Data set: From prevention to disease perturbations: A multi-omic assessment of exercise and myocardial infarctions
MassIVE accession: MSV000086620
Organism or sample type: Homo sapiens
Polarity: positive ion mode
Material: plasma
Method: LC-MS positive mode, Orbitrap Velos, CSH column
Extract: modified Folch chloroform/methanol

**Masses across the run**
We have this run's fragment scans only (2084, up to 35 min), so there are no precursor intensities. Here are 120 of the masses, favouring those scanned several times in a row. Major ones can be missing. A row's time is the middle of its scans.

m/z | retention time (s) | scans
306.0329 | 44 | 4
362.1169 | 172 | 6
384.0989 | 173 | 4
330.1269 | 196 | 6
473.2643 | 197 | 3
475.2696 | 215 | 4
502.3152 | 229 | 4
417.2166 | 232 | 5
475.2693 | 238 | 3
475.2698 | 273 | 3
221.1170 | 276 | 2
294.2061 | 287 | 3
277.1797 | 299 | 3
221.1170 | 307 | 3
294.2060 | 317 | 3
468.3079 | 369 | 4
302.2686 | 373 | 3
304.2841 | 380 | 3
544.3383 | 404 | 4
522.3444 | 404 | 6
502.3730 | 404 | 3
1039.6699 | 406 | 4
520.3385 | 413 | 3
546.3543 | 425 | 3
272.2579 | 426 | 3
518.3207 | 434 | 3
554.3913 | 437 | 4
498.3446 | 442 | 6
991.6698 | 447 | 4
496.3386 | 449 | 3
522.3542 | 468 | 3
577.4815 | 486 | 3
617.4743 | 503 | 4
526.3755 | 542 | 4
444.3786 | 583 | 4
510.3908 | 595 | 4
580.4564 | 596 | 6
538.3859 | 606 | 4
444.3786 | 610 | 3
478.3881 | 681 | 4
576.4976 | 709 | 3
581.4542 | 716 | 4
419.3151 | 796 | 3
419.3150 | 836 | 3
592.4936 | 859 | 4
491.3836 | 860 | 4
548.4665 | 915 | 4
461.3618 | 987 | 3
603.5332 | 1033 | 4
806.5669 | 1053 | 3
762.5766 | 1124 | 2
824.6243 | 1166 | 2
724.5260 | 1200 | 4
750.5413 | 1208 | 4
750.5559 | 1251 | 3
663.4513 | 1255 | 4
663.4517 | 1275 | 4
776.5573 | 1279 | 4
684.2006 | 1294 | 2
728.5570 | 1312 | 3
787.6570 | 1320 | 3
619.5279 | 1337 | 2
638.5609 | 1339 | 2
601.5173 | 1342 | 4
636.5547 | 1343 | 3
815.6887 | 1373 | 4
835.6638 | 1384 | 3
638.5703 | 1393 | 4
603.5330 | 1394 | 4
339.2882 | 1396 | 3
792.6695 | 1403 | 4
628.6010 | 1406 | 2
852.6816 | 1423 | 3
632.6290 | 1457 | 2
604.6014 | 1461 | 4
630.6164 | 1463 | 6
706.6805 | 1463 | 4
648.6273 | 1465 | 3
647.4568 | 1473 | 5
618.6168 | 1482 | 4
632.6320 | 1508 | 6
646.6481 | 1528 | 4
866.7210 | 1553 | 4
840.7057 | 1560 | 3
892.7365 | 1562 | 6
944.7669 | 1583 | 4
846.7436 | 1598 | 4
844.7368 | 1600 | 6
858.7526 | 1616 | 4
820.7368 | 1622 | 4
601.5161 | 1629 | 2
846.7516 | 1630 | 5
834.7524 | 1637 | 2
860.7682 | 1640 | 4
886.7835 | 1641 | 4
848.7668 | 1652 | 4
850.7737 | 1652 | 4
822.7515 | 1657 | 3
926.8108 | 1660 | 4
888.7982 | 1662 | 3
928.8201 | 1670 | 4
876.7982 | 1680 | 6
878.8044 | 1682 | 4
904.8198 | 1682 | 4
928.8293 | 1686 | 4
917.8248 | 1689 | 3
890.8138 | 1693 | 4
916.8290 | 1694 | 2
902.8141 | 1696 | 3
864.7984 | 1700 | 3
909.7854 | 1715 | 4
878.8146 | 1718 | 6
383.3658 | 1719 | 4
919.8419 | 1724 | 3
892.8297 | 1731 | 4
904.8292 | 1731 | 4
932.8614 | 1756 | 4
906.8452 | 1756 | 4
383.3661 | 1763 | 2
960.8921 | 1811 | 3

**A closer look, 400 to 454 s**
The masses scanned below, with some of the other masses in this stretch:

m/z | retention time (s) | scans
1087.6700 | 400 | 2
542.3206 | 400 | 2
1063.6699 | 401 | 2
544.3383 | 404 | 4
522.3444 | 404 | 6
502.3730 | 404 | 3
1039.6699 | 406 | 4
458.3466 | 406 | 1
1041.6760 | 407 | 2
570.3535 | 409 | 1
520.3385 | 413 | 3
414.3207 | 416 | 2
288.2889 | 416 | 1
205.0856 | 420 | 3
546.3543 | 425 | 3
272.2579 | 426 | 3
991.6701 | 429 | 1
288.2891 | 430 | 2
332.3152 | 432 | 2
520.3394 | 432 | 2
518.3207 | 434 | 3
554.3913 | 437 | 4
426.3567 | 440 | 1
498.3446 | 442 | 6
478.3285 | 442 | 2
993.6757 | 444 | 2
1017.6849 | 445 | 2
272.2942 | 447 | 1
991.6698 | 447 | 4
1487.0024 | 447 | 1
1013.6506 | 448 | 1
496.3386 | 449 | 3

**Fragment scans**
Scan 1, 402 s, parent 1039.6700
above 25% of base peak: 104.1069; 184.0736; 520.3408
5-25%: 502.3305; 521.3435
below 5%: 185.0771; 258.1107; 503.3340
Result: Ion formula probably C52H101N2O14P2+. Likely class: Glycerophospholipids.
Peak formulas, by exact mass:
- 104.1069 = C5H14NO+
- 184.0736 = C5H15NO4P+

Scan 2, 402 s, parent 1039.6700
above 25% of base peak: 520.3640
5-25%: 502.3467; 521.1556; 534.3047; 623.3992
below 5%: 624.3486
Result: Ion formula probably C52H101N2O14P2+. This scan alone may not settle the call. Much of the strong signal is not assigned to this ion.

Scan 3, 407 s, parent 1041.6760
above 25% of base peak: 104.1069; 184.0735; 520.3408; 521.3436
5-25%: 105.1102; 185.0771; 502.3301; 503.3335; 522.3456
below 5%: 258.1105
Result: Ion formula probably C52H101N2O14P2+. The selected precursor is its M+2 isotope peak.

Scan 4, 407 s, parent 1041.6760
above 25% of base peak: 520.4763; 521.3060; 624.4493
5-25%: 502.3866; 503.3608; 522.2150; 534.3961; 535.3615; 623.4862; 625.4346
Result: Ion formula probably C52H101N2O14P2+. The selected precursor is its M+2 isotope peak.

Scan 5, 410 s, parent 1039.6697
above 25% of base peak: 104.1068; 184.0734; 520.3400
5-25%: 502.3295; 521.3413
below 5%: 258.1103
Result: Ion formula probably C52H101N2O14P2+. Likely class: Glycerophospholipids.
Peak formulas, by exact mass:
- 104.1068 = C5H14NO+
- 184.0734 = C5H15NO4P+

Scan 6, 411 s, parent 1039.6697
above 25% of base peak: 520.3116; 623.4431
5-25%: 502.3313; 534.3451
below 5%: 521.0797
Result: Ion formula probably C52H101N2O14P2+. This scan alone may not settle the call. Much of the strong signal is not assigned to this ion.

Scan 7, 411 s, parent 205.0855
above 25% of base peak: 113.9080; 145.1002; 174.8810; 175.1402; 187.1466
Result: Ion formula probably C12H13O3+.

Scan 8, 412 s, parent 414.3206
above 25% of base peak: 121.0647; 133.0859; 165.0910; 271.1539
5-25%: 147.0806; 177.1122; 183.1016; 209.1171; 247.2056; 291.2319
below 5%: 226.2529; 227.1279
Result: C23H44NO5+; most likely C23H40O5 as [M+NH4]+. No structure assigned.
Peak formulas, by exact mass:
- 121.0647 = C8H9O+
- 147.0806 = C10H11O+
- 165.0910 = C10H13O2+
- 183.1016 = C10H15O3+
- 209.1171 = C12H17O3+
- 227.1279 = C12H19O4+
- 271.1539 = C14H23O5+

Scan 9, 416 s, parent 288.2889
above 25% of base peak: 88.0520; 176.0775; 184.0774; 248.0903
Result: The ion is C17H38NO2+.

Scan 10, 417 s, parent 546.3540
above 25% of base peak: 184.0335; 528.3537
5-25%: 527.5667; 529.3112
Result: Ion formula probably C28H53NO7P+. This scan alone may not settle the call. Much of the strong signal is not assigned to this ion.

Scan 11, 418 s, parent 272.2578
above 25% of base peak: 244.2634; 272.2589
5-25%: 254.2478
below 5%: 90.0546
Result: C16H34NO2+; most likely C16H33NO2 as [M+H]+. No structure assigned.
Peak formulas, by exact mass:
- 90.0546 = C3H8NO2+
- 244.2634 = C15H34NO+
- 254.2478 = C16H32NO+
- 272.2589 = C16H34NO2+ (precursor)

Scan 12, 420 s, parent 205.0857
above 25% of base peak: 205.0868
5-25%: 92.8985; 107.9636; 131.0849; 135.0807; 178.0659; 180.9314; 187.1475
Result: Ion formula probably C12H13O3+. This scan alone may not settle the call.

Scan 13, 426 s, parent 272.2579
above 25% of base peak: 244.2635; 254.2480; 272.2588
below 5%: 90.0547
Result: C16H34NO2+; most likely C16H33NO2 as [M+H]+. No structure assigned.
Peak formulas, by exact mass:
- 244.2635 = C15H34NO+
- 254.2480 = C16H32NO+
- 272.2588 = C16H34NO2+ (precursor)

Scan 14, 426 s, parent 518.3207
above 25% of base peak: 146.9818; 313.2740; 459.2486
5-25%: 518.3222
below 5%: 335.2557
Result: A weak lead: LPC 16:0, C24H50NO7P, [M+Na]+.
Peak formulas, by exact mass:
- 146.9818 = C2H5NaO4P+
- 313.2740 = C19H37O3+
- 459.2486 = C21H41NaO7P+
- 518.3222 = C24H50NNaO7P+ (precursor)

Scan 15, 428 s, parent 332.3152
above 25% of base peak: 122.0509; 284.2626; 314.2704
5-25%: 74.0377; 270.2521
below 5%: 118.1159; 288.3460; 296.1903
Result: Ion formula probably C19H42NO3+. This scan alone may not settle the call. Much of the strong signal is not assigned to this ion.

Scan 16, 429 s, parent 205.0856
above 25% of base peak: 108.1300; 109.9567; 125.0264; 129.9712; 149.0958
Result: Ion formula probably C12H13O3+.

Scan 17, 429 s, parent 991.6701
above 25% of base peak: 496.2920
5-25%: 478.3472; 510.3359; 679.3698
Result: Ion formula probably C48H101N2O14P2+. This scan alone may not settle the call.
Peak formulas, by exact mass:
- 478.3472 = C35H44N+
- 679.3698 = C28H61N2O12P2+

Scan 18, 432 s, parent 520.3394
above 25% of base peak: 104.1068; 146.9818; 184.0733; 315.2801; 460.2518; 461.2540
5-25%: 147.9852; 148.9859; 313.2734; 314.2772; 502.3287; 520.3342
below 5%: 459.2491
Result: A weak lead: LPC 18:2, C26H50NO7P, [M+H]+.

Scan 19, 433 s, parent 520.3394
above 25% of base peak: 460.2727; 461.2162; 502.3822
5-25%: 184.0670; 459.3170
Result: The ion is C26H51NO7P+. This scan alone may not settle the call. Much of the strong signal is not assigned to this ion.

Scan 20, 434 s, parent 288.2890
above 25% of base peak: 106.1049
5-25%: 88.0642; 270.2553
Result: The ion is C17H38NO2+. Much of the strong signal is not assigned to this ion.

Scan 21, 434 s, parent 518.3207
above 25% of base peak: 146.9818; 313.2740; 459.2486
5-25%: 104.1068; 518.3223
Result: A weak lead: LPC 16:0, C24H50NO7P, [M+Na]+.
Peak formulas, by exact mass:
- 104.1068 = C5H14NO+
- 146.9818 = C2H5NaO4P+
- 313.2740 = C19H37O3+
- 459.2486 = C21H41NaO7P+
- 518.3223 = C24H50NNaO7P+ (precursor)

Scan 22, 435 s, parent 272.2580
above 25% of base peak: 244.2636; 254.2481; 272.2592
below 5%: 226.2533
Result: C16H34NO2+; most likely C16H33NO2 as [M+H]+. No structure assigned.
Peak formulas, by exact mass:
- 244.2636 = C15H34NO+
- 254.2481 = C16H32NO+
- 272.2592 = C16H34NO2+ (precursor)

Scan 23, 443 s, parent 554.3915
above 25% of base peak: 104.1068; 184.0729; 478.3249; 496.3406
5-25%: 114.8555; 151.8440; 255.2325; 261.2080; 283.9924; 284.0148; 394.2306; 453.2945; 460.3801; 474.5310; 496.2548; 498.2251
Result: Ion formula probably C26H57N3O7P+. This scan alone may not settle the call.
Peak formulas, by exact mass:
- 104.1068 = C5H14NO+
- 184.0729 = C5H15NO4P+
- 255.2325 = C16H31O2+
- 496.3406 = C24H51NO7P+

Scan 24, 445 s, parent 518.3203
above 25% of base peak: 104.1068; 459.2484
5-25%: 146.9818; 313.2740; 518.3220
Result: Likely the lipid LPC 16:0 (C24H50NO7P, [M+Na]+).
Peak formulas, by exact mass:
- 104.1068 = C5H14NO+
- 146.9818 = C2H5NaO4P+
- 313.2740 = C19H37O3+
- 459.2484 = C21H41NaO7P+
- 518.3220 = C24H50NNaO7P+ (precursor)

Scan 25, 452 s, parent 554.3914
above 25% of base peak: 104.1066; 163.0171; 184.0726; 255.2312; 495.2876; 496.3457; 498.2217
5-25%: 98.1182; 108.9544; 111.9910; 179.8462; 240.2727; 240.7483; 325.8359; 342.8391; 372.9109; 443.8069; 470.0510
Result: Ion formula probably C26H57N3O7P+. This scan alone may not settle the call.

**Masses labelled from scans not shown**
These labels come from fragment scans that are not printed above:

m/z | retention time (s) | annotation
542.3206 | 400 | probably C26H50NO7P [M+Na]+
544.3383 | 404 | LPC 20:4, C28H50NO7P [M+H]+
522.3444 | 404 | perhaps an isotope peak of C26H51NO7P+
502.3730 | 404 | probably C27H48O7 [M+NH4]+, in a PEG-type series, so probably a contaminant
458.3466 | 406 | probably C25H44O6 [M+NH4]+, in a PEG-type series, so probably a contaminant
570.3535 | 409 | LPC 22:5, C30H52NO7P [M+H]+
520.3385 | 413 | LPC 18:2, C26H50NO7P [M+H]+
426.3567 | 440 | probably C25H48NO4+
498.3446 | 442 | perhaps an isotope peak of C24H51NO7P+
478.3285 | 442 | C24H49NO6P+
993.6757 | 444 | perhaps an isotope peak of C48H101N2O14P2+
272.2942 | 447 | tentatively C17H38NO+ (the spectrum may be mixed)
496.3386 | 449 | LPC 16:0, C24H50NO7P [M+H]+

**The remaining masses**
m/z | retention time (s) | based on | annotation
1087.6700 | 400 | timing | probably [2M+H]+ of the molecule that gives 544.3383 (LPC 20:4)
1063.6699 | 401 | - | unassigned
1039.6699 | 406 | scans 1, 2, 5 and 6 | tentatively C52H101N2O14P2+
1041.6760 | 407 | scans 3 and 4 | perhaps an isotope peak of C52H101N2O14P2+
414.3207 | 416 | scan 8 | probably C23H40O5 [M+NH4]+, in a PEG-type series, so probably a contaminant
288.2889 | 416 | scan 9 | probably C17H38NO2+
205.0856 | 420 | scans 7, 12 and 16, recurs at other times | tentatively C12H13O3+ (perhaps background, or a peak's tail)
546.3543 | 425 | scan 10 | tentatively C28H53NO7P+ (the spectrum may be mixed)
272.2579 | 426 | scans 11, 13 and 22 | probably C16H33NO2 [M+H]+
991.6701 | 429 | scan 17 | tentatively C48H101N2O14P2+
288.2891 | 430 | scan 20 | probably C17H38NO2+ (the spectrum may be mixed)
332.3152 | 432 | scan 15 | tentatively C19H42NO3+ (the spectrum may be mixed)
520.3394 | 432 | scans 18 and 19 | tentatively LPC 18:2, C26H50NO7P [M+H]+
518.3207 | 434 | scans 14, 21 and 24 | likely LPC 16:0, C24H50NO7P [M+Na]+
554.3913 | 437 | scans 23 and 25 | tentatively C26H57N3O7P+
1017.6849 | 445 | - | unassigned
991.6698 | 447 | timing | probably [2M+H]+ of the molecule that gives 496.3386 (LPC 16:0)
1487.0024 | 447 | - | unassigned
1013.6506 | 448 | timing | probably [2M+Na]+ of the molecule that gives 496.3386 (LPC 16:0)

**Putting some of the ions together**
- At 404 s, 2 masses probably come from one molecule, LPC 20:4 (C28H50NO7P): 544.3383 [M+H]+ and 1087.6700 [2M+H]+.
- At 449 s, 3 masses probably come from one molecule, LPC 16:0 (C24H50NO7P): 496.3386 [M+H]+, 991.6698 [2M+H]+ and 1013.6506 [2M+Na]+.